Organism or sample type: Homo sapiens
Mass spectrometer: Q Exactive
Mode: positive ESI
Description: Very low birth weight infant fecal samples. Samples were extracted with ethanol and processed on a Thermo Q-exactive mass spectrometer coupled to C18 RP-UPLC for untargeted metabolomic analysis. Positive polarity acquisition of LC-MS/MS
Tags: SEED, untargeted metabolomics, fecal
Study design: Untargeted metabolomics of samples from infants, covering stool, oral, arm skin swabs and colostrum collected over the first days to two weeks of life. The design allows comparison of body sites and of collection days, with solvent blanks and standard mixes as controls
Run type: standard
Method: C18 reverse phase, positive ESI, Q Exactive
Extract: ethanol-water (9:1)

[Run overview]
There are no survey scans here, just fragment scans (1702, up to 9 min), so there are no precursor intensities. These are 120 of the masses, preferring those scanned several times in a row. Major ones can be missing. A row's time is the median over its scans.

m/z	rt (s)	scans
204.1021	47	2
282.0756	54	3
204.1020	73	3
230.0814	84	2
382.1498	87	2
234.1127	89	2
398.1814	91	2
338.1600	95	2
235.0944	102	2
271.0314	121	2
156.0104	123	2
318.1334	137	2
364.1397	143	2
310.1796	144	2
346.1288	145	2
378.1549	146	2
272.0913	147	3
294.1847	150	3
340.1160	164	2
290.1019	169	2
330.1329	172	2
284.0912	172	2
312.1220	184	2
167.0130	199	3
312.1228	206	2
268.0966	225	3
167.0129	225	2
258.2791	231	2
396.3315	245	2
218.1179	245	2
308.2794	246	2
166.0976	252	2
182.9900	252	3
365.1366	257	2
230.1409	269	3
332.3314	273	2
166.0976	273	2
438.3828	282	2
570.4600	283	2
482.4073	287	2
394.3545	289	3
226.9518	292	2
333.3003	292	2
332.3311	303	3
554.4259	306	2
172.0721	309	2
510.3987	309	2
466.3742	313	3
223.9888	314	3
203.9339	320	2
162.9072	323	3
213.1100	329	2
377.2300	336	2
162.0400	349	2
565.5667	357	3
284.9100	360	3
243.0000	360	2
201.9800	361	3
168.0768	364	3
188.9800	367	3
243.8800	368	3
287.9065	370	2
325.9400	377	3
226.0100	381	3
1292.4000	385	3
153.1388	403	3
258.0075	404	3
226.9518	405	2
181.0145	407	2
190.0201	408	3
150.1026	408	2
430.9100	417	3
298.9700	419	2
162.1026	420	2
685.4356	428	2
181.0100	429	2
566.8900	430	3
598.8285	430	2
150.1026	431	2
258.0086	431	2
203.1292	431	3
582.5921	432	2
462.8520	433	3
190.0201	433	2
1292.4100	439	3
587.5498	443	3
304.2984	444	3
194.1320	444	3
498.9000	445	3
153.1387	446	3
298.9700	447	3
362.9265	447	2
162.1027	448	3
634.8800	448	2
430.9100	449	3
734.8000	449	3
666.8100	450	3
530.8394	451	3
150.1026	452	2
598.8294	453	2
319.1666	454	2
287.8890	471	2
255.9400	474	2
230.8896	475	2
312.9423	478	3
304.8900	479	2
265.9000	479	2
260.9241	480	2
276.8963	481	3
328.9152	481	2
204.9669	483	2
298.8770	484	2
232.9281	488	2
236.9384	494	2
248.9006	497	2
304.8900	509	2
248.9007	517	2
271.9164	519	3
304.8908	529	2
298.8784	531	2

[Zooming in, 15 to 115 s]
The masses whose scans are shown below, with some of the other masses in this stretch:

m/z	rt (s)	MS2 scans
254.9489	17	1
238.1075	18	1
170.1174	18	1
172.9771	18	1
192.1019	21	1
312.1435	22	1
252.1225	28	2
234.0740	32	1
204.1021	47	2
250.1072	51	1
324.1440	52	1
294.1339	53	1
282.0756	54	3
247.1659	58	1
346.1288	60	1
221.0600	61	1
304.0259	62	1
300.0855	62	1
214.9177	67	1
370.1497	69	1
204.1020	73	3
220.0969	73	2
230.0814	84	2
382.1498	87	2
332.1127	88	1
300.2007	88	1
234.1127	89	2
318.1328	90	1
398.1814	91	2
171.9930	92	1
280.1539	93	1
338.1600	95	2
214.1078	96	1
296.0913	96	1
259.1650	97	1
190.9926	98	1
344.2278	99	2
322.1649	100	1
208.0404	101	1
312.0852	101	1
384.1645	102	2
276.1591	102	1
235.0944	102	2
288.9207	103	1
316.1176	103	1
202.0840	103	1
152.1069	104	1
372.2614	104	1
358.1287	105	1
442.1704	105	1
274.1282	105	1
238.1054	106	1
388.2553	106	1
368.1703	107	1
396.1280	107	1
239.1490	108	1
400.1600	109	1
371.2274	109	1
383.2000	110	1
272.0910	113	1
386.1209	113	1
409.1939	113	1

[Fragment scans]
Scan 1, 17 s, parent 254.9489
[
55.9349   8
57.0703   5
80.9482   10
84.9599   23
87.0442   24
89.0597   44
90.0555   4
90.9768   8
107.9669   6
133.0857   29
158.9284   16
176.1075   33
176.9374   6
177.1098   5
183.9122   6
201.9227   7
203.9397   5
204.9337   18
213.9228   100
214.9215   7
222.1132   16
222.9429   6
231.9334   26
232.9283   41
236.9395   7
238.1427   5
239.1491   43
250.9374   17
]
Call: Reads as inorganic or metal-containing ion.

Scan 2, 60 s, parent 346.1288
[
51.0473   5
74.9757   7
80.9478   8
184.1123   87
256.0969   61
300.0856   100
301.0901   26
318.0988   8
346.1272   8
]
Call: C18H20NO6+; most likely C18H19NO6 as [M+H]+. No structure assigned.
Assigned peaks:
- 346.1272 C18H20NO6+ precursor
- 318.0988 C16H16NO6+ loss of C2H4
- 300.0856 C16H14NO5+ loss of C2H6O
- 256.0969 C15H14NO3+ loss of C3H6O3
- 184.1123 C13H14N+ loss of C5H6O6

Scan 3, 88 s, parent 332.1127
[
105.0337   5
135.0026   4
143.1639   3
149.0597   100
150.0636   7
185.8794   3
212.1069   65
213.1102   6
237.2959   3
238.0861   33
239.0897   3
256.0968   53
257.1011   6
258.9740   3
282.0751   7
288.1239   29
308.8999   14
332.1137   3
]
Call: Ion formula probably C17H18NO6+.
Assigned peaks:
- 332.1137 C17H18NO6+ precursor
- 288.1239 C16H18NO4+ loss of CO2
- 282.0751 C16H12NO4+
- 256.0968 C15H14NO3+ loss of C2H4O3
- 238.0861 C15H12NO2+ loss of C2H6O4
- 212.1069 C14H14NO+ loss of C3H4O5
- 149.0597 C9H9O2+ loss of C8H9NO4
- 105.0337 C7H5O+

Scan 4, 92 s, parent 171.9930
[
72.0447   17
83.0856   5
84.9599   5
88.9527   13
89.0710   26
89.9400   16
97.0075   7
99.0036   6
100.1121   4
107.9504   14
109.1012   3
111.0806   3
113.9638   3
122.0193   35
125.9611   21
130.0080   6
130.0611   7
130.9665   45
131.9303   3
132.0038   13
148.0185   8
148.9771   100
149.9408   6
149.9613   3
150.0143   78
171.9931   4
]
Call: Reads as inorganic or metal-containing ion. This scan alone may not settle the call.

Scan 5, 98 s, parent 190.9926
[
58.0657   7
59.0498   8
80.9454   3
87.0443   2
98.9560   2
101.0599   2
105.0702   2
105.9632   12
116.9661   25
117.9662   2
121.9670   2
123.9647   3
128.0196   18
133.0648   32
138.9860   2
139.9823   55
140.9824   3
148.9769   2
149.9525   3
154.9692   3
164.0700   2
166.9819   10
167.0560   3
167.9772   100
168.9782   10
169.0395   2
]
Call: Reads as inorganic or metal-containing ion.

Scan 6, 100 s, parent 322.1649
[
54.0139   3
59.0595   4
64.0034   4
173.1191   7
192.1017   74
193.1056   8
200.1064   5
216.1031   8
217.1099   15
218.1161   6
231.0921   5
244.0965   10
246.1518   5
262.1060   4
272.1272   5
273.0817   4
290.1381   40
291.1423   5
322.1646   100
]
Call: Ion formula probably C17H24NO5+.
Assigned peaks:
- 322.1646 C17H24NO5+ precursor
- 290.1381 C16H20NO4+ loss of CH4O
- 272.1272 C16H18NO3+
- 262.1060 C14H16NO4+ loss of C3H8O
- 244.0965 C14H14NO3+
- 217.1099 C13H15NO2+•
- 216.1031 C13H14NO2+ loss of C4H10O3
- 200.1064 C13H14NO+ loss of C4H10O4
- 192.1017 C11H14NO2+ loss of C6H10O3

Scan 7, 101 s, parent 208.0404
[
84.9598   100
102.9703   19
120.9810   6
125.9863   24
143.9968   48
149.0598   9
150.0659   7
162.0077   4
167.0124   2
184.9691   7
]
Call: Reads as inorganic or metal-containing ion.

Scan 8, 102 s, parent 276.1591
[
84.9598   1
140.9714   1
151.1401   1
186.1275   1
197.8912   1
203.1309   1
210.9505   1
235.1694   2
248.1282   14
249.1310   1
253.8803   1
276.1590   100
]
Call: Ion formula probably C16H22NO3+.
Assigned peaks:
- 276.1590 C16H22NO3+ precursor
- 248.1282 C14H18NO3+ loss of C2H4
- 186.1275 C13H16N+ loss of C3H6O3

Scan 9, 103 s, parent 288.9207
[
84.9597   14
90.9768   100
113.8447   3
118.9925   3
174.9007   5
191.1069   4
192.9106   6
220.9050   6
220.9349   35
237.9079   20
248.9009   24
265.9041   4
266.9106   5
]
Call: Reads as inorganic or metal-containing ion.

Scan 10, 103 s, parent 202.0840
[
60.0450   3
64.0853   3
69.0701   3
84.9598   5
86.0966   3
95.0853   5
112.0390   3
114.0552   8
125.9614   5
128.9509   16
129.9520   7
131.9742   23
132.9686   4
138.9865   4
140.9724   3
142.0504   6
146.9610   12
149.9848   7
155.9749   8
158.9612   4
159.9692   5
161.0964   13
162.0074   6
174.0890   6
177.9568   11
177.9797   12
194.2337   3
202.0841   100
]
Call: Ion formula C10H13NNaO2+; adduct and structure open. This ion alone may not settle the call.

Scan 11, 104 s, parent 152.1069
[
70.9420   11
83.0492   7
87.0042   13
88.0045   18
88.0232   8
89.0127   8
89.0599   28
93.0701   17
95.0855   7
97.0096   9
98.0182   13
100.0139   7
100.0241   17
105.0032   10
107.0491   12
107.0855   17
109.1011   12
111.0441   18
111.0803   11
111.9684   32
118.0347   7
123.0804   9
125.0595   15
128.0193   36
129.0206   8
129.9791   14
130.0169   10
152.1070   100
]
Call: Ion formula probably C9H14NO+. Much of the strong signal is not assigned to this ion.

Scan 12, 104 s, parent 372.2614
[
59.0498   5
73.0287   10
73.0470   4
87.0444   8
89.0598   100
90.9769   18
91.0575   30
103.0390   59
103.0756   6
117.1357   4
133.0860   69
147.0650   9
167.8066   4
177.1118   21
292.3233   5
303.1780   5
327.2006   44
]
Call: C16H38NO8+; most likely C16H34O8 as [M+NH4]+. No structure assigned.
Assigned peaks:
- 327.2006 C14H31O8+ loss of C2H7N
- 177.1118 C8H17O4+
- 147.0650 C6H11O4+
- 133.0860 C6H13O3+
- 103.0756 C5H11O2+
- 103.0390 C4H7O3+
- 89.0598 C4H9O2+
- 87.0444 C4H7O2+
- 73.0287 C3H5O2+
- 59.0498 C3H7O+

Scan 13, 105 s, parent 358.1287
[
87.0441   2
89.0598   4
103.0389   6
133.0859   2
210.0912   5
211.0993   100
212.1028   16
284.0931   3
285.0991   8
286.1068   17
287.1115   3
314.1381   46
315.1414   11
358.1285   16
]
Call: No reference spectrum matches. No confident formula. Precursor loses CO2 to 314.1381. By mass alone: 103.0389 C4H7O3+.

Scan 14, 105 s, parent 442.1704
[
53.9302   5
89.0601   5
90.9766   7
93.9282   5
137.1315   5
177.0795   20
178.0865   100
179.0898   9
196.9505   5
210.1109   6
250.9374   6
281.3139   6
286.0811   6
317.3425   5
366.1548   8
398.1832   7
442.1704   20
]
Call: Ion formula probably C20H28NO10+.
Assigned peaks:
- 442.1704 C20H28NO10+ precursor
- 398.1832 C19H28NO8+ loss of CO2
- 366.1548 C18H24NO7+ loss of C2H4O3
- 178.0865 C10H12NO2+
- 177.0795 C10H11NO2+•
- 137.1315 C10H17+
- 89.0601 C4H9O2+

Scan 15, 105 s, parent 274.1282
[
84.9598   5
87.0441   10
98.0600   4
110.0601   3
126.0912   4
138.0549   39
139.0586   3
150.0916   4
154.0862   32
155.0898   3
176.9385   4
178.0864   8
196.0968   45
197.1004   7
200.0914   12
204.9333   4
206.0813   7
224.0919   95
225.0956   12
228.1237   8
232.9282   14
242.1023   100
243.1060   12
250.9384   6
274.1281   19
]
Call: C12H20NO6+; most likely C12H19NO6 as [M+H]+. No structure assigned. Class: Carboxylic acids and derivatives.
Assigned peaks:
- 274.1281 C12H20NO6+ precursor
- 242.1023 C11H16NO5+ loss of CH4O
- 228.1237 C11H18NO4+ loss of CH2O2
- 224.0919 C11H14NO4+
- 206.0813 C11H12NO3+
- 200.0914 C9H14NO4+ loss of C3H6O2
- 196.0968 C10H14NO3+ loss of C2H6O3
- 178.0864 C10H12NO2+
- 154.0862 C8H12NO2+ loss of C4H8O4
- 150.0916 C9H12NO+ loss of C3H8O5
- 138.0549 C7H8NO2+ loss of C5H12O4
- 126.0912 C7H12NO+ loss of C5H8O5
- 87.0441 C4H7O2+ loss of C8H13NO4

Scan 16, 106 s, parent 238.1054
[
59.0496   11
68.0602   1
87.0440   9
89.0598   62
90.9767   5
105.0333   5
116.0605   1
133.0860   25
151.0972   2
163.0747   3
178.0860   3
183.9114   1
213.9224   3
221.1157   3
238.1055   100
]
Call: Ion formula probably C12H16NO4+. This scan alone may not settle the call.
Assigned peaks:
- 238.1055 C12H16NO4+ precursor
- 178.0860 C10H12NO2+ loss of C2H4O2
- 163.0747 C10H11O2+ loss of C2H5NO2
- 133.0860 C6H13O3+ loss of C6H3NO
- 105.0333 C7H5O+ loss of C5H11NO3
- 89.0598 C4H9O2+ loss of C8H7NO2
- 87.0440 C4H7O2+ loss of C8H9NO2
- 59.0496 C3H7O+ loss of C9H9NO3

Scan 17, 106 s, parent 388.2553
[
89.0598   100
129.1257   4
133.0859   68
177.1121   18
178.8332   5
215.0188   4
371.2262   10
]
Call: Tentatively Octaethylene glycol, OCCOCCOCCOCCOCCOCCOCCOCCO (C16H34O9, [M+NH4]+). Class: Organooxygen compounds.
Assigned peaks:
- 371.2262 C16H35O9+ loss of NH3
- 177.1121 C8H17O4+
- 133.0859 C6H13O3+
- 89.0598 C4H9O2+
Ranked candidates for C16H34O9 [M+NH4]+:
- Octaethylene glycol, OCCOCCOCCOCCOCCOCCOCCOCCO (52%)
- other (48%)

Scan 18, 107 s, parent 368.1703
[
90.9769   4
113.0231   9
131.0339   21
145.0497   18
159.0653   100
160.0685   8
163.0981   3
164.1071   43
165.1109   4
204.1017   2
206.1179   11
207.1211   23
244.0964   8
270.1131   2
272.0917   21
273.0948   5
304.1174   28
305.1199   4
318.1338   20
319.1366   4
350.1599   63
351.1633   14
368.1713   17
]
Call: C18H26NO7+; most likely C18H25NO7 as [M+H]+. No structure assigned.
Assigned peaks:
- 368.1713 C18H26NO7+ precursor
- 350.1599 C18H24NO6+ loss of H2O
- 318.1338 C17H20NO5+
- 304.1174 C16H18NO5+
- 272.0917 C15H14NO4+
- 206.1179 C12H16NO2+ loss of C6H10O5
- 164.1071 C10H14NO+
- 159.0653 C7H11O4+
- 145.0497 C6H9O4+
- 131.0339 C5H7O4+
- 113.0231 C5H5O3+

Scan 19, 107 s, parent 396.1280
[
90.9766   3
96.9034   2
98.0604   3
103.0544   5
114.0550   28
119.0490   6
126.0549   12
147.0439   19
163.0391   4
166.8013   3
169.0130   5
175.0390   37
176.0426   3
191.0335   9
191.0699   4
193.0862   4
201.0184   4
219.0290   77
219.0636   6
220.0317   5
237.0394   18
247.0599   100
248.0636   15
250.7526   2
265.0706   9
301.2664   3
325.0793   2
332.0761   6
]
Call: Ion formula probably C18H22NO9+. This ion alone may not settle the call.
Assigned peaks:
- 332.0761 C16H14NO7+
- 265.0706 C13H13O6+ loss of C5H9NO3
- 247.0599 C13H11O5+ loss of C5H11NO4
- 237.0394 C11H9O6+ loss of C7H13NO3
- 219.0290 C11H7O5+ loss of C7H15NO4
- 193.0862 C11H13O3+
- 191.0699 C11H11O3+
- 191.0335 C10H7O4+
- 175.0390 C10H7O3+
- 169.0130 C7H5O5+
- 147.0439 C9H7O2+
- 126.0549 C6H8NO2+
- 119.0490 C8H7O+
- 114.0550 C5H8NO2+
- 103.0544 C8H7+

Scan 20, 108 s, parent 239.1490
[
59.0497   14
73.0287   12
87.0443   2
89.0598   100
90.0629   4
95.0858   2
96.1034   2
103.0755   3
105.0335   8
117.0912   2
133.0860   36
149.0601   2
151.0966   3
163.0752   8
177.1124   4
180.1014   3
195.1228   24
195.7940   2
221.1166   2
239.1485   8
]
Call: Likely pentaethylene glycol, OCCOCCOCCOCCOCCO (C10H22O6, [M+H]+). Class: Organooxygen compounds.
Assigned peaks:
- 239.1485 C10H23O6+ precursor
- 195.1228 C8H19O5+ loss of C2H4O
- 177.1124 C8H17O4+ loss of C2H6O2
- 133.0860 C6H13O3+ loss of C4H10O3
- 105.0335 C7H5O+
- 89.0598 C4H9O2+ loss of C6H14O4
- 73.0287 C3H5O2+
- 59.0497 C3H7O+ loss of C7H16O5
Ranked candidates for C10H22O6 [M+H]+:
- pentaethylene glycol, OCCOCCOCCOCCOCCO (73%)
- other (27%)

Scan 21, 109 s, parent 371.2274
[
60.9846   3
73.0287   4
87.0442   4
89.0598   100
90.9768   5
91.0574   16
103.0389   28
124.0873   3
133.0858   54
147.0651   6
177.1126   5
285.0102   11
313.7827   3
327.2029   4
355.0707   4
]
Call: Appears at about the same time as scan 17, and the two masses fit one molecule, C16H34O9, as [M+NH4]+ there and [M+H]+ here. Likely Octaethylene glycol, OCCOCCOCCOCCOCCOCCOCCOCCO (C16H34O9, [M+H]+). Class: Organooxygen compounds.
Assigned peaks:
- 177.1126 C8H17O4+ loss of C8H18O5
- 147.0651 C6H11O4+
- 133.0858 C6H13O3+
- 103.0389 C4H7O3+
- 89.0598 C4H9O2+
- 87.0442 C4H7O2+
Ranked candidates for C16H34O9 [M+H]+:
- Octaethylene glycol, OCCOCCOCCOCCOCCOCCOCCOCCO (87%)
- other (13%)

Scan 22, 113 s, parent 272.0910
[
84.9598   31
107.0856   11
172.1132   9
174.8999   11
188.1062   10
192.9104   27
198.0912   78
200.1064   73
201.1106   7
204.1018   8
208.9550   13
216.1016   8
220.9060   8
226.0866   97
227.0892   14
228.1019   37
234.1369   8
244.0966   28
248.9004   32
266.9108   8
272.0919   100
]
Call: C15H14NO4+; most likely C15H13NO4 as [M+H]+. No structure assigned.
Assigned peaks:
- 272.0919 C15H14NO4+ precursor
- 244.0966 C14H14NO3+ loss of CO
- 228.1019 C14H14NO2+ loss of CO2
- 226.0866 C14H12NO2+ loss of CH2O2
- 216.1016 C13H14NO2+ loss of C2O2
- 200.1064 C13H14NO+ loss of C2O3
- 198.0912 C13H12NO+ loss of C2H2O3
- 188.1062 C12H14NO+ loss of C3O3
- 172.1132 C12H14N+ loss of C3O4

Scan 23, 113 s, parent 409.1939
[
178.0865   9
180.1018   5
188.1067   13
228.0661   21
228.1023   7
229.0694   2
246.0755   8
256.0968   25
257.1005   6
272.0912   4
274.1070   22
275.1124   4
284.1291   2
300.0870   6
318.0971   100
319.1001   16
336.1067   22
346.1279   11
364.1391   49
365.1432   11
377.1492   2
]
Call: Ion formula probably C20H29N2O7+. This scan alone may not settle the call. Much of the strong signal is not assigned to this ion.

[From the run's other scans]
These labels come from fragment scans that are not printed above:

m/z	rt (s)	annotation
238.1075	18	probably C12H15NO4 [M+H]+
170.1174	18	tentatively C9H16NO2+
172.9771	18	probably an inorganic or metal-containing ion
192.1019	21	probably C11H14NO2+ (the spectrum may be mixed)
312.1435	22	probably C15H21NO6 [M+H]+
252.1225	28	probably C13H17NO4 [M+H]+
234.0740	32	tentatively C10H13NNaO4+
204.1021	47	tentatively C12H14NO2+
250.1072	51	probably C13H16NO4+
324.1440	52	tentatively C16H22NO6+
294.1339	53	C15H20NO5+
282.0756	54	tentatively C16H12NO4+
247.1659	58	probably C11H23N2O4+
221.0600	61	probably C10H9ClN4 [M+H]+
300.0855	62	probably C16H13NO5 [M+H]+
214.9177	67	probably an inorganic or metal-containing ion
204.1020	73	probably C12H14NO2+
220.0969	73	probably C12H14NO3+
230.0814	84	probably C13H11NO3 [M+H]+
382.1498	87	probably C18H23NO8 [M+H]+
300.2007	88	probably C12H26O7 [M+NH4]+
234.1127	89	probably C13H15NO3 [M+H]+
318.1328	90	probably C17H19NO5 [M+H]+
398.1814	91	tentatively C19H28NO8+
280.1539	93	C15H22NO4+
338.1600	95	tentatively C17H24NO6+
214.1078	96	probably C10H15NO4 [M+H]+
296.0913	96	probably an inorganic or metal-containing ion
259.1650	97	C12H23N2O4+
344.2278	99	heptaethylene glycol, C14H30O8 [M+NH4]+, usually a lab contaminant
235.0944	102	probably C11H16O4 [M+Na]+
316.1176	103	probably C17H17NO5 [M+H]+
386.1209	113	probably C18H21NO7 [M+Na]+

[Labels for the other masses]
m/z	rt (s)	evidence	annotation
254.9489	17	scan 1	probably an inorganic or metal-containing ion
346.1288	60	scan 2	probably C18H19NO6 [M+H]+
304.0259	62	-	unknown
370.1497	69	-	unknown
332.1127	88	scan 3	tentatively C17H18NO6+
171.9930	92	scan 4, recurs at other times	probably an inorganic or metal-containing ion (perhaps background, or a peak's tail)
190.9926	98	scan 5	probably an inorganic or metal-containing ion
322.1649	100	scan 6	tentatively C17H24NO5+
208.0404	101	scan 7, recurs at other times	probably an inorganic or metal-containing ion (perhaps background, or a peak's tail)
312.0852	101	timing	probably [M+K]+ of the molecule that gives 274.1282 (C12H19NO6)
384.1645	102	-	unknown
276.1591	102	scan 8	tentatively C16H22NO3+
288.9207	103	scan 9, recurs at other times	probably an inorganic or metal-containing ion (perhaps background, or a peak's tail)
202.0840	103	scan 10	probably C10H13NNaO2+
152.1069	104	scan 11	tentatively C9H14NO+ (the spectrum may be mixed)
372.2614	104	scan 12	probably C16H34O8 [M+NH4]+
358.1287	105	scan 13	unknown
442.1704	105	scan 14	tentatively C20H28NO10+
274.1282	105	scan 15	probably C12H19NO6 [M+H]+
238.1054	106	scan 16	tentatively C12H16NO4+
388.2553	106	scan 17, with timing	probably [M+NH4]+ of the molecule that gives 371.2274 (likely Octaethylene glycol), usually a lab contaminant
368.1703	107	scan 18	probably C18H25NO7 [M+H]+
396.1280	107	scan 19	tentatively C18H22NO9+
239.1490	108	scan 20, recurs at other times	likely pentaethylene glycol, C10H22O6 [M+H]+, usually a lab contaminant (perhaps background, or a peak's tail)
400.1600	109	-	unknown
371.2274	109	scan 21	likely Octaethylene glycol, C16H34O9 [M+H]+, usually a lab contaminant
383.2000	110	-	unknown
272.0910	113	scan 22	probably C15H13NO4 [M+H]+
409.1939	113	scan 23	tentatively C20H29N2O7+ (the spectrum may be mixed)

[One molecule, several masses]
- At 105 s, 2 masses probably come from one molecule, C12H19NO6: 274.1282 [M+H]+ and 312.0852 [M+K]+.
- At 109 s, 2 masses probably come from one molecule, likely Octaethylene glycol (C16H34O9), usually a lab contaminant: 371.2274 [M+H]+ and 388.2553 [M+NH4]+.